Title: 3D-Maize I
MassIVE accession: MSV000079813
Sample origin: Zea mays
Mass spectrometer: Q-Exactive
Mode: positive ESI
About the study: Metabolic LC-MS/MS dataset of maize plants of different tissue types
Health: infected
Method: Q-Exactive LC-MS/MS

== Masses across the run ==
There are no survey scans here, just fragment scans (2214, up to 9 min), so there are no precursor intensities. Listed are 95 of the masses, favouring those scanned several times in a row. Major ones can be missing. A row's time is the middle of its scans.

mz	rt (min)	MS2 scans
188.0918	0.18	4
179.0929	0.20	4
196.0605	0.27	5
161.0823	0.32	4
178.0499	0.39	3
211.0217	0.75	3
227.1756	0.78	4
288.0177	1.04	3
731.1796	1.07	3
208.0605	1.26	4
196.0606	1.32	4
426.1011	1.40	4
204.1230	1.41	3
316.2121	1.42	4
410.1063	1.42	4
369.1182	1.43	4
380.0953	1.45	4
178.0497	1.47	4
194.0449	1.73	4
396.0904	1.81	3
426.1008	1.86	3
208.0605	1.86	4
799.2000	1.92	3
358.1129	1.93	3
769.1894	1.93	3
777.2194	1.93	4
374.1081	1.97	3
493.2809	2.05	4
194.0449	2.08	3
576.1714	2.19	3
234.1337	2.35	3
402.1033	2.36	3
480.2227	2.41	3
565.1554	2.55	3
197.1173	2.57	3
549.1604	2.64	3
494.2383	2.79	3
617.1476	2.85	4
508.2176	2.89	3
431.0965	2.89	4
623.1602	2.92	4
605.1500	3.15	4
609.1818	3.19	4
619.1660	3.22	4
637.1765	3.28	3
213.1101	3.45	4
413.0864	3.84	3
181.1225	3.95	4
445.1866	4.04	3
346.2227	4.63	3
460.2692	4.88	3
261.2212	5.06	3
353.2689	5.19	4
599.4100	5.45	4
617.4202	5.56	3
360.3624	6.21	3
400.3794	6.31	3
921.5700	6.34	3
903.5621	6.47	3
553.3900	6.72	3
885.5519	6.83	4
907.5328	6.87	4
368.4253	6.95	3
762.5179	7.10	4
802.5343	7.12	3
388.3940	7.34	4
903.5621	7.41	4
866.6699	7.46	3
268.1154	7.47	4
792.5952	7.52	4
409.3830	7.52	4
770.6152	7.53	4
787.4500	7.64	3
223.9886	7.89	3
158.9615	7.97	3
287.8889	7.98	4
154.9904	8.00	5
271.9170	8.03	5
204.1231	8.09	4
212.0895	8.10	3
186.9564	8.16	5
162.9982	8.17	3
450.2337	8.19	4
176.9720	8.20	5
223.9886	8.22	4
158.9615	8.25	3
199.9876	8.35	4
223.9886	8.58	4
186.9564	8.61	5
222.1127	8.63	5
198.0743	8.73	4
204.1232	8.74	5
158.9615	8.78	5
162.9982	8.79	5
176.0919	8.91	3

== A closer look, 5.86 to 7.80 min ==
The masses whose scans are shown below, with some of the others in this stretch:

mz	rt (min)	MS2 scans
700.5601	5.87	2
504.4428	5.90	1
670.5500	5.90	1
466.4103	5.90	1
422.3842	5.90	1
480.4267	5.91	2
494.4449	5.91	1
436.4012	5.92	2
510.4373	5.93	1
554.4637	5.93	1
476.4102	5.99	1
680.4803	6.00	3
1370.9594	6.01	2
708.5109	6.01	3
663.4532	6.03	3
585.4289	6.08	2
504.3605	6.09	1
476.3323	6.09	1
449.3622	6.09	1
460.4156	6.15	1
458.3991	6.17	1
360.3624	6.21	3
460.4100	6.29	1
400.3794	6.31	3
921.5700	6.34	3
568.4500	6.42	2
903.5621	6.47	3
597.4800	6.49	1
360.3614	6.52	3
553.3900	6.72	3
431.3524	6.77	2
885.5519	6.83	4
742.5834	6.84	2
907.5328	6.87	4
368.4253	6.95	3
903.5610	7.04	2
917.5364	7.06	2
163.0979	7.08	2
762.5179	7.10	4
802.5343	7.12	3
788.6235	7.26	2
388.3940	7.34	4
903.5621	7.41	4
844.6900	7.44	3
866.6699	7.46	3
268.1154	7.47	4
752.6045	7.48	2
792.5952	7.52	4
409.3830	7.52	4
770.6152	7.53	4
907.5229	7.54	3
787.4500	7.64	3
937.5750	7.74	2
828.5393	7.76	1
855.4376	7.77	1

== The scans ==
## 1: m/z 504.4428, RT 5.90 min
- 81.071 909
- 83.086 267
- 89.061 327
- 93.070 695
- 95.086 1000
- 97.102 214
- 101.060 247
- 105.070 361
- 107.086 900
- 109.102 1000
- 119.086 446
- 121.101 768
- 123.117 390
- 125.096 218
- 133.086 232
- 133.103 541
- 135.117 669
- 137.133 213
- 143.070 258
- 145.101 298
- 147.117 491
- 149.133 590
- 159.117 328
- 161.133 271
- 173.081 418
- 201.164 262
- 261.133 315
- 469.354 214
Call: Likely formula C32H54O3 ([M+NH4]+, ion C32H58NO3+). (p = 0.77).
Peaks:
- m/z 201.164 C15H21+
- m/z 161.133 C12H17+
- m/z 159.117 C12H15+
- m/z 149.133 C11H17+
- m/z 147.117 C11H15+
- m/z 145.101 C11H13+
- m/z 143.070 C7H11O3+
- m/z 137.133 C10H17+
- m/z 135.117 C10H15+
- m/z 125.096 C8H13O+
- m/z 123.117 C9H15+
- m/z 121.101 C9H13+
- m/z 119.086 C9H11+
- m/z 109.102 C8H13+
- m/z 107.086 C8H11+
- m/z 105.070 C8H9+
- m/z 101.060 C5H9O2+
- m/z 97.102 C7H13+
- m/z 95.086 C7H11+
- m/z 93.070 C7H9+
- m/z 83.086 C6H11+
- m/z 81.071 C6H9+

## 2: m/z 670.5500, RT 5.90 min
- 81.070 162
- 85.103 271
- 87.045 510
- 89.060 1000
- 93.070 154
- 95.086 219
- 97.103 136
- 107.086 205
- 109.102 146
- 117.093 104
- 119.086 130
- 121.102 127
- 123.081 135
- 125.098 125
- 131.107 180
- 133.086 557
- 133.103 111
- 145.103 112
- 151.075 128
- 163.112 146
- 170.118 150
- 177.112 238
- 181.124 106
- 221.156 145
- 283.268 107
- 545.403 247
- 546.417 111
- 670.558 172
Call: Likely formula C35H72O10 ([M+NH4]+, ion C35H76NO10+). A better scan would help confirm this. (p = 0.73).
Peaks:
- m/z 170.118 C9H16NO2+
- m/z 163.112 C11H15O+
- m/z 151.075 C9H11O2+
- m/z 131.107 C7H15O2+
- m/z 123.081 C8H11O+
- m/z 121.102 C9H13+
- m/z 119.086 C9H11+
- m/z 109.102 C8H13+
- m/z 107.086 C8H11+
- m/z 95.086 C7H11+
- m/z 93.070 C7H9+
- m/z 87.045 C4H7O2+
- m/z 81.070 C6H9+

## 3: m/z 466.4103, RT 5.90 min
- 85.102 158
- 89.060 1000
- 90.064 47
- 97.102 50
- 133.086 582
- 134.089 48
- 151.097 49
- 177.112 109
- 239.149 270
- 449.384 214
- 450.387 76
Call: [M+NH4]+ of C25H52O6; a weak lead is CCCCCCCCCCCCCCCOCCOCCOCCOCCOCCO or something close to it. (p = 0.54). Class: Organooxygen compounds.
Peaks:
- m/z 449.384 C25H53O6+ (NH3 lost)
- m/z 239.149 C10H23O6+
- m/z 151.097 C6H15O4+
- m/z 97.102 C7H13+
- m/z 85.102 C6H13+

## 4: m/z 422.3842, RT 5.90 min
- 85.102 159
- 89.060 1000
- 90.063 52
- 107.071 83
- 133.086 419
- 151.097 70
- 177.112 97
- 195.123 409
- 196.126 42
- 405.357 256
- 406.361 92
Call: [M+NH4]+ of C23H48O5; a weak lead is 2-[2-[2-(2-pentadecoxyethoxy)ethoxy]ethoxy]ethanol, CCCCCCCCCCCCCCCOCCOCCOCCOCCO or something close to it. (p = 0.53).
Peaks:
- m/z 405.357 C23H49O5+ (NH3 lost)
- m/z 195.123 C8H19O5+
- m/z 151.097 C6H15O4+
- m/z 107.071 C4H11O3+
- m/z 85.102 C6H13+

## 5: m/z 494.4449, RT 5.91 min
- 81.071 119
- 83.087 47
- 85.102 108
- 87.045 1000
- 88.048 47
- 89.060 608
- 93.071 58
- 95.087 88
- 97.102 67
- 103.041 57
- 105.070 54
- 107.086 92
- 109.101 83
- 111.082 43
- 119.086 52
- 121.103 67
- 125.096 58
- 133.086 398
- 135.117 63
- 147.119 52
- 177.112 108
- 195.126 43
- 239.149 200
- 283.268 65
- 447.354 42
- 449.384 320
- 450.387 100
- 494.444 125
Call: Small ions: 135.117 C10H15+, 125.096 C8H13O+, 119.086 C9H11+, 109.101 C8H13+, 107.086 C8H11+, 105.070 C8H9+, 97.102 C7H13+, 89.060 C4H9O2+, 87.045 C4H7O2+, 85.102 C6H13+. No formula scored well. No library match.

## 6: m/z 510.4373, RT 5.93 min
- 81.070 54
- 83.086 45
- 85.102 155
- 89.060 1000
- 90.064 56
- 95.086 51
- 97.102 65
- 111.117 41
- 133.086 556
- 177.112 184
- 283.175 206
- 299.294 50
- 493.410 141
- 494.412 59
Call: Likely formula C27H56O7 ([M+NH4]+, ion C27H60NO7+). (p = 0.98).
Possible structures for C27H56O7 [M+NH4]+ (probability):
- CCCCCCCCCCCCCCCOCCOCCOCCOCCOCCOCCO, p=50%
- something else, p=50%
Peaks:
- m/z 493.410 C27H57O7+ (NH3 lost)
- m/z 283.175 C12H27O7+
- m/z 111.117 C8H15+
- m/z 97.102 C7H13+
- m/z 95.086 C7H11+
- m/z 85.102 C6H13+
- m/z 83.086 C6H11+
- m/z 81.070 C6H9+

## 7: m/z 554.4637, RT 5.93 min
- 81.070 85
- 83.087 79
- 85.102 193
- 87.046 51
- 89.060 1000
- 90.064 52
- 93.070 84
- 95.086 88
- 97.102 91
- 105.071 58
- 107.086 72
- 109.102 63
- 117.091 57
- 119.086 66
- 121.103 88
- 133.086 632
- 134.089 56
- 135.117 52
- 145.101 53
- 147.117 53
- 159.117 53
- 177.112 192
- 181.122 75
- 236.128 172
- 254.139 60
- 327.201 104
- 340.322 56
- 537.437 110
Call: Likely formula C29H60O8 ([M+NH4]+, ion C29H64NO8+). (p = 0.94).
Possible structures for C29H60O8 [M+NH4]+ (probability):
- CCCCCCCCCCCCCCCOCCOCCOCCOCCOCCOCCOCCO, p=48%
- something else, p=52%
Peaks:
- m/z 537.437 C29H61O8+ (NH3 lost)
- m/z 327.201 C14H31O8+
- m/z 181.122 C11H17O2+
- m/z 159.117 C12H15+
- m/z 147.117 C11H15+
- m/z 145.101 C11H13+
- m/z 135.117 C10H15+
- m/z 119.086 C9H11+
- m/z 117.091 C6H13O2+
- m/z 109.102 C8H13+
- m/z 107.086 C8H11+
- m/z 97.102 C7H13+
- m/z 95.086 C7H11+
- m/z 93.070 C7H9+
- m/z 85.102 C6H13+
- m/z 81.070 C6H9+

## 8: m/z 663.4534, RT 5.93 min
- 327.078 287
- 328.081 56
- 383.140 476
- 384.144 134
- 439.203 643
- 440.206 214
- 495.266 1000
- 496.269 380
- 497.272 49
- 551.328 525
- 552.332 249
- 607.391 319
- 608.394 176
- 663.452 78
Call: [M+H]+, C42H63O4P, CC(C)(C)c1ccc(OP(=O)(Oc2ccc(C(C)(C)C)cc2C(C)(C)C)Oc2ccc(C(C)(C)C)cc2C(C)(C)C)c(C(C)(C)C)c1, Tris(2,4-di-tert-butylphenyl)phosphate [level 2].
Peaks:
- m/z 663.452 precursor
- m/z 607.391 C38H56O4P+ (C4H8 lost)
- m/z 551.328 C34H48O4P+ (C8H16 lost)
- m/z 495.266 C30H40O4P+ (C12H24 lost)
- m/z 439.203 C26H32O4P+
- m/z 383.140 C22H24O4P+
- m/z 327.078 C18H16O4P+

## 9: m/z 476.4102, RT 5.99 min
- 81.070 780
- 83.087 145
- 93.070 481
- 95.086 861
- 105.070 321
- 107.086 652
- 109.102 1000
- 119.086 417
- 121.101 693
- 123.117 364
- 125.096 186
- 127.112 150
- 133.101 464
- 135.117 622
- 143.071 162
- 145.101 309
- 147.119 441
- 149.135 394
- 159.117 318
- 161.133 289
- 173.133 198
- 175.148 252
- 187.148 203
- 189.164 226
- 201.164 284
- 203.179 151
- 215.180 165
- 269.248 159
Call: Likely formula C30H50O3 ([M+NH4]+, ion C30H54NO3+). (p = 0.91).
Peaks:
- m/z 269.248 C17H33O2+
- m/z 215.180 C16H23+
- m/z 203.179 C15H23+
- m/z 201.164 C15H21+
- m/z 189.164 C14H21+
- m/z 187.148 C14H19+
- m/z 175.148 C13H19+
- m/z 173.133 C13H17+
- m/z 161.133 C12H17+
- m/z 159.117 C12H15+
- m/z 145.101 C11H13+
- m/z 143.071 C7H11O3+
- m/z 135.117 C10H15+
- m/z 133.101 C10H13+
- m/z 127.112 C8H15O+
- m/z 125.096 C8H13O+
- m/z 123.117 C9H15+
- m/z 121.101 C9H13+
- m/z 119.086 C9H11+
- m/z 109.102 C8H13+
- m/z 107.086 C8H11+
- m/z 105.070 C8H9+
- m/z 95.086 C7H11+
- m/z 93.070 C7H9+
- m/z 81.070 C6H9+

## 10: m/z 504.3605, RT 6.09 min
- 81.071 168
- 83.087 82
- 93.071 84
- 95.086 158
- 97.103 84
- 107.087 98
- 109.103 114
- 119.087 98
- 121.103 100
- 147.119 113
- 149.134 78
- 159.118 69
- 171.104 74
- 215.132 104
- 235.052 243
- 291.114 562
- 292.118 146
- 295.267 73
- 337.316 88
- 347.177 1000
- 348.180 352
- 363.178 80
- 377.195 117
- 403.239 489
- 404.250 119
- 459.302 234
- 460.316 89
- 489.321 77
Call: Best ion formula, uncertain: C32H46N3O2+. A better scan would help confirm this. (p = 0.77).
Peaks:
- m/z 459.302 C30H39N2O2+ (C2H7N lost)
- m/z 403.239 C26H31N2O2+ (C6H15N lost)
- m/z 347.177 C22H23N2O2+ (C10H23N lost)
- m/z 291.114 C18H15N2O2+
- m/z 215.132 C14H17NO+•
- m/z 159.118 C12H15+
- m/z 95.086 C7H11+
- m/z 81.071 C6H9+

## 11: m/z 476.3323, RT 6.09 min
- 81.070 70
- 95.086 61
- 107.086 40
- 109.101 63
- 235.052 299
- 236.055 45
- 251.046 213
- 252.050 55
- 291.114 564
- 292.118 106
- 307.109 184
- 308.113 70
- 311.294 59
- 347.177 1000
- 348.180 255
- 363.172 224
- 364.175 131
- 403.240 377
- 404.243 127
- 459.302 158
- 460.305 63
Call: Best ion formula, uncertain: C28H47NO3P+. (p = 0.68).
Possible structures for C28H43O3P [M+NH4]+ (probability):
- bis(2,4-ditert-butylphenyl) hydrogen phosphite, CC(C)(C)c1ccc(OP(O)Oc2ccc(C(C)(C)C)cc2C(C)(C)C)c(C(C)(C)C)c1, p=45%
- bis(2,6-ditert-butylphenyl) hydrogen phosphite, CC(C)(C)c1cccc(C(C)(C)C)c1OP(O)Oc1c(C(C)(C)C)cccc1C(C)(C)C, p=7%
- something else, p=48%
Peaks:
- m/z 459.302 C28H44O3P+ (NH3 lost)
- m/z 403.240 C24H36O3P+ (C4H11N lost)
- m/z 347.177 C20H28O3P+ (C8H19N lost)
- m/z 291.114 C16H20O3P+ (C12H27N lost)
- m/z 235.052 C12H12O3P+
- m/z 109.101 C8H13+
- m/z 107.086 C8H11+
- m/z 95.086 C7H11+
- m/z 81.070 C6H9+

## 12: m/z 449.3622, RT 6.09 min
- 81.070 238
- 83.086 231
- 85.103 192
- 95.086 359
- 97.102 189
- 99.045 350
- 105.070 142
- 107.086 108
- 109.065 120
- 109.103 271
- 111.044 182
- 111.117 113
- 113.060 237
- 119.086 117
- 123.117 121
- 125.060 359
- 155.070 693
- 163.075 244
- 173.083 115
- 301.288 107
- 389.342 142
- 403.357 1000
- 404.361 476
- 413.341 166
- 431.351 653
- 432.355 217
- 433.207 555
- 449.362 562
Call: Ion formula C28H49O4+; adduct and structure open. (p = 0.94).
Peaks:
- m/z 449.362 precursor
- m/z 431.351 C28H47O3+ (H2O lost)
- m/z 413.341 C28H45O2+ (2 H2O lost)
- m/z 403.357 C27H47O2+ (CH2O2 lost)
- m/z 389.342 C26H45O2+ (C2H4O2 lost)
- m/z 301.288 C22H37+ (C6H12O4 lost)
- m/z 163.075 C10H11O2+
- m/z 155.070 C8H11O3+
- m/z 125.060 C7H9O2+
- m/z 123.117 C9H15+
- m/z 119.086 C9H11+
- m/z 113.060 C6H9O2+
- m/z 111.117 C8H15+
- m/z 111.044 C6H7O2+
- m/z 109.065 C7H9O+
- m/z 107.086 C8H11+
- m/z 105.070 C8H9+
- m/z 99.045 C5H7O2+
- m/z 97.102 C7H13+
- m/z 95.086 C7H11+
- m/z 83.086 C6H11+
- m/z 81.070 C6H9+

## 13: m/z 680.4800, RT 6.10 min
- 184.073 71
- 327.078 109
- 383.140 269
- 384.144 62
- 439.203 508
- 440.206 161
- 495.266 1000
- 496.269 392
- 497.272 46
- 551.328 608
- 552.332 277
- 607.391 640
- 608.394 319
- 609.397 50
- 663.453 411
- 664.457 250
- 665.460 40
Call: Appears at about the same time as scan 8, and together they fit one molecule, C42H63O4P, as [M+H]+ there and [M+NH4]+ here. [M+NH4]+ of C42H63O4P, probably Tris(2,4-di-tert-butylphenyl)phosphate, CC(C)(C)c1ccc(OP(=O)(Oc2ccc(C(C)(C)C)cc2C(C)(C)C)Oc2ccc(C(C)(C)C)cc2C(C)(C)C)c(C(C)(C)C)c1. (p = 0.85).
Possible structures for C42H63O4P [M+NH4]+ (probability):
- Tris(2,4-di-tert-butylphenyl)phosphate, CC(C)(C)c1ccc(OP(=O)(Oc2ccc(C(C)(C)C)cc2C(C)(C)C)Oc2ccc(C(C)(C)C)cc2C(C)(C)C)c(C(C)(C)C)c1, p=85%
- something else, p=15%
Peaks:
- m/z 663.453 C42H64O4P+ (NH3 lost)
- m/z 607.391 C38H56O4P+ (C4H11N lost)
- m/z 551.328 C34H48O4P+ (C8H19N lost)
- m/z 495.266 C30H40O4P+ (C12H27N lost)
- m/z 439.203 C26H32O4P+
- m/z 383.140 C22H24O4P+
- m/z 327.078 C18H16O4P+
- m/z 184.073 C5H15NO4P+

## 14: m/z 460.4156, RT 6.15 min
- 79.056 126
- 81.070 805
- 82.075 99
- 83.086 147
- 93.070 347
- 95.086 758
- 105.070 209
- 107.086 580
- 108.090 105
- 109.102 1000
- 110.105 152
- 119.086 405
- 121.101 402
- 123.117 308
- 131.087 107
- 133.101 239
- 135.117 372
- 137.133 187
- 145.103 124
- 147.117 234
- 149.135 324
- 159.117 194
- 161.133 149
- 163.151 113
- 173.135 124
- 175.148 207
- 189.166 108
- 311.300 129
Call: Likely formula C30H50O2 ([M+NH4]+, ion C30H54NO2+). (p = 0.93).
Possible structures for C30H50O2 [M+NH4]+ (probability):
- diepoxysqualene, CC(=CCCC=C(C)CCC=C(C)CCC1OC1(C)C)CCC=C(C)CCC1OC1(C)C, p=20%
- CC(=CCCC=C(C)CCC1OC1(C)C)CCC=C(C)CCC=C(C)CCC1OC1(C)C, p=3%
- something else, p=77%
Peaks:
- m/z 175.148 C13H19+
- m/z 161.133 C12H17+
- m/z 159.117 C12H15+
- m/z 147.117 C11H15+
- m/z 137.133 C10H17+
- m/z 135.117 C10H15+
- m/z 133.101 C10H13+
- m/z 123.117 C9H15+
- m/z 121.101 C9H13+
- m/z 119.086 C9H11+
- m/z 109.102 C8H13+
- m/z 107.086 C8H11+
- m/z 105.070 C8H9+
- m/z 95.086 C7H11+
- m/z 93.070 C7H9+
- m/z 83.086 C6H11+
- m/z 81.070 C6H9+

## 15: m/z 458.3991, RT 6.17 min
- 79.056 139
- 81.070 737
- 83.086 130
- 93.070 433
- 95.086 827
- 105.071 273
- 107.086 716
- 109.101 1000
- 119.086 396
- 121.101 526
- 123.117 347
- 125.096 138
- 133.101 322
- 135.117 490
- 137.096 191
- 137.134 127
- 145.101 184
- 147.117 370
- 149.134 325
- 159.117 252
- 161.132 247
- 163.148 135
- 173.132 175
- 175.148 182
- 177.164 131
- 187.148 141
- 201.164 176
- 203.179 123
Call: Likely formula C30H48O2 ([M+NH4]+, ion C30H52NO2+). (p = 0.93). Class: Prenol lipids.
Peaks:
- m/z 203.179 C15H23+
- m/z 201.164 C15H21+
- m/z 187.148 C14H19+
- m/z 177.164 C13H21+
- m/z 175.148 C13H19+
- m/z 173.132 C13H17+
- m/z 163.148 C12H19+
- m/z 161.132 C12H17+
- m/z 159.117 C12H15+
- m/z 147.117 C11H15+
- m/z 145.101 C11H13+
- m/z 137.096 C9H13O+
- m/z 135.117 C10H15+
- m/z 133.101 C10H13+
- m/z 125.096 C8H13O+
- m/z 123.117 C9H15+
- m/z 121.101 C9H13+
- m/z 119.086 C9H11+
- m/z 109.101 C8H13+
- m/z 107.086 C8H11+
- m/z 95.086 C7H11+
- m/z 93.070 C7H9+
- m/z 83.086 C6H11+
- m/z 81.070 C6H9+

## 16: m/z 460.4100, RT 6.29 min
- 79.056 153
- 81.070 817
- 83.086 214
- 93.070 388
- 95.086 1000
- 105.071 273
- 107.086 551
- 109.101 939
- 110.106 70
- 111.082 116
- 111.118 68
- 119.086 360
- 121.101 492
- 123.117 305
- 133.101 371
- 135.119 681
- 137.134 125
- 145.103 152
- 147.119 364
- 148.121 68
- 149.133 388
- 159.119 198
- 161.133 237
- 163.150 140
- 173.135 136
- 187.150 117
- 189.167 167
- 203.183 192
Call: Small ions: 161.133 C12H17+, 149.133 C11H17+, 133.101 C10H13+, 123.117 C9H15+, 121.101 C9H13+, 119.086 C9H11+, 109.101 C8H13+, 107.086 C8H11+, 95.086 C7H11+, 93.070 C7H9+, 83.086 C6H11+, 81.070 C6H9+. No formula scored well. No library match.

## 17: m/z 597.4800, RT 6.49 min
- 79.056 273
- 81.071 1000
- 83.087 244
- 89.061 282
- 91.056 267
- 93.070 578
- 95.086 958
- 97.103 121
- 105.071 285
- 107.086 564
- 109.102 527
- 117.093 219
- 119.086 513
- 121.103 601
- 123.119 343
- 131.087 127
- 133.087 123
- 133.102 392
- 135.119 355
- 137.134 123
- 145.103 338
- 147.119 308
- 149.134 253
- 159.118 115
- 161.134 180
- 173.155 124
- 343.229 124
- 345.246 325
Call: Small ions: 133.102 C10H13+, 133.087 C6H13O3+, 119.086 C9H11+, 109.102 C8H13+, 107.086 C8H11+, 95.086 C7H11+, 93.070 C7H9+, 81.071 C6H9+. No formula scored well. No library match.

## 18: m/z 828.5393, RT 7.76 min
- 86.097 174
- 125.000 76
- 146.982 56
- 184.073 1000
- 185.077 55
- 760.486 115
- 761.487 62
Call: Likely the lipid PC 36:5;O3 (C44H78NO11P, [M+H]+). (p = 0.77).
Peaks:
- m/z 184.073 C5H15NO4P+
- m/z 125.000 C2H6O4P+
- m/z 86.097 C5H12N+

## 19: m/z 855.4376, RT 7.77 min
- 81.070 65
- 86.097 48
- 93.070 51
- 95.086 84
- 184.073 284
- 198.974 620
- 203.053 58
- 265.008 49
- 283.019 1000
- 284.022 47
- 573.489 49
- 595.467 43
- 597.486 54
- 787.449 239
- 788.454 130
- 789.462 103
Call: Small ions: 95.086 C7H11+, 93.070 C7H9+, 81.070 C6H9+. No formula scored well. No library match.

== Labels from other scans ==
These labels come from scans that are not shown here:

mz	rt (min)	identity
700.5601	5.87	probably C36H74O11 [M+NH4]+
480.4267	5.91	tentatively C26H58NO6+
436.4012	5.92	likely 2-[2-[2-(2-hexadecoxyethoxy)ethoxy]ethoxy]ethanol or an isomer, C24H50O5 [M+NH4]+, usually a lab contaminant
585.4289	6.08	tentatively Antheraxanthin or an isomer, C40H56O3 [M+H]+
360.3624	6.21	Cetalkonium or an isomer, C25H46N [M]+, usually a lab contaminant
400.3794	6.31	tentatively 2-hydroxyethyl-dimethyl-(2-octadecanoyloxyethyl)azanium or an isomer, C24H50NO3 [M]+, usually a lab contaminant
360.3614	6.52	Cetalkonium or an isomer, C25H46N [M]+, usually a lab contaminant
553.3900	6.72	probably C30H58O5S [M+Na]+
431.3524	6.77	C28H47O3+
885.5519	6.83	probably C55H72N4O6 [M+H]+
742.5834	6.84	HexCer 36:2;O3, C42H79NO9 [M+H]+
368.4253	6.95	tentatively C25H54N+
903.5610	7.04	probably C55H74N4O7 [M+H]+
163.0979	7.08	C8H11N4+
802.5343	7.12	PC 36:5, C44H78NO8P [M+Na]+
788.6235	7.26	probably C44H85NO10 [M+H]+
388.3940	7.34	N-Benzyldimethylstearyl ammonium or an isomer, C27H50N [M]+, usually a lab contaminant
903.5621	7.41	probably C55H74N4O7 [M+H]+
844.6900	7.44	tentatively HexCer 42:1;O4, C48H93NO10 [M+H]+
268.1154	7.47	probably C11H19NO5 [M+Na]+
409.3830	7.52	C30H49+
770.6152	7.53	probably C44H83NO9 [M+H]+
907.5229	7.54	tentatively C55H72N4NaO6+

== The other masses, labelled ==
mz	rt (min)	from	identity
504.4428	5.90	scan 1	probably C32H54O3 [M+NH4]+
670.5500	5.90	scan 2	probably C35H72O10 [M+NH4]+
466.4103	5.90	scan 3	tentatively CCCCCCCCCCCCCCCOCCOCCOCCOCCOCCO or an isomer, C25H52O6 [M+NH4]+, usually a lab contaminant
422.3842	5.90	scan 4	tentatively 2-[2-[2-(2-pentadecoxyethoxy)ethoxy]ethoxy]ethanol or an isomer, C23H48O5 [M+NH4]+, usually a lab contaminant
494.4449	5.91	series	probably an ethoxylated polymer, in a series 44.026 Da apart in neutral mass
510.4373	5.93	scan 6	probably C27H56O7 [M+NH4]+, in a PEG-type series, so probably a contaminant
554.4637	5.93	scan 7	probably C29H60O8 [M+NH4]+, in a PEG-type series, so probably a contaminant
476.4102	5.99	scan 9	probably C30H50O3 [M+NH4]+
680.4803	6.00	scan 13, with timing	probably [M+NH4]+ of the molecule that gives 663.4532 (putatively Tris(2,4-di-tert-butylphenyl)phosphate), usually a lab contaminant
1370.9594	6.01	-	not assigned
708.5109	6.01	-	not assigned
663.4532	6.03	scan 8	putatively Tris(2,4-di-tert-butylphenyl)phosphate, C42H63O4P [M+H]+, usually a lab contaminant
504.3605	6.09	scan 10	tentatively C32H46N3O2+
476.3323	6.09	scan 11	tentatively C28H47NO3P+
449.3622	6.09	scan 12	C28H49O4+
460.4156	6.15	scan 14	probably C30H50O2 [M+NH4]+
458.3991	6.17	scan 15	probably C30H48O2 [M+NH4]+
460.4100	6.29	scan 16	not assigned
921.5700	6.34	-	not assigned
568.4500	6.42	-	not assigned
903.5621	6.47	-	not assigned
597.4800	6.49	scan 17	not assigned
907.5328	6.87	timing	probably [M+Na]+ of the molecule that gives 885.5519 (C55H72N4O6)
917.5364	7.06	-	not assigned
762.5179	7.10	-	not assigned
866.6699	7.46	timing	probably [M+Na]+ of the molecule that gives 844.6900 (tentatively HexCer 42:1;O4)
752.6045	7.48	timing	probably [M+H-H2O]+ of the molecule that gives 770.6152 (C44H83NO9)
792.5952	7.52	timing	probably [M+Na]+ of the molecule that gives 770.6152 (C44H83NO9)
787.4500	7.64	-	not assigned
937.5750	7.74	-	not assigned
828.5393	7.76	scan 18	likely PC 36:5;O3, C44H78NO11P [M+H]+
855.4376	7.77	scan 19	not assigned

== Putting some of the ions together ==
- At 6.03 min, 2 masses probably come from one molecule, putatively Tris(2,4-di-tert-butylphenyl)phosphate (C42H63O4P), usually a lab contaminant: 663.4532 [M+H]+ and 680.4803 [M+NH4]+.
- At 6.83 min, 2 masses probably come from one molecule, C55H72N4O6: 885.5519 [M+H]+ and 907.5328 [M+Na]+.
- At 7.44 min, 2 masses probably come from one molecule, tentatively HexCer 42:1;O4 (C48H93NO10): 844.6900 [M+H]+ and 866.6699 [M+Na]+.
- At 7.53 min, 3 masses probably come from one molecule, C44H83NO9: 770.6152 [M+H]+, 792.5952 [M+Na]+ and 752.6045 [M+H-H2O]+.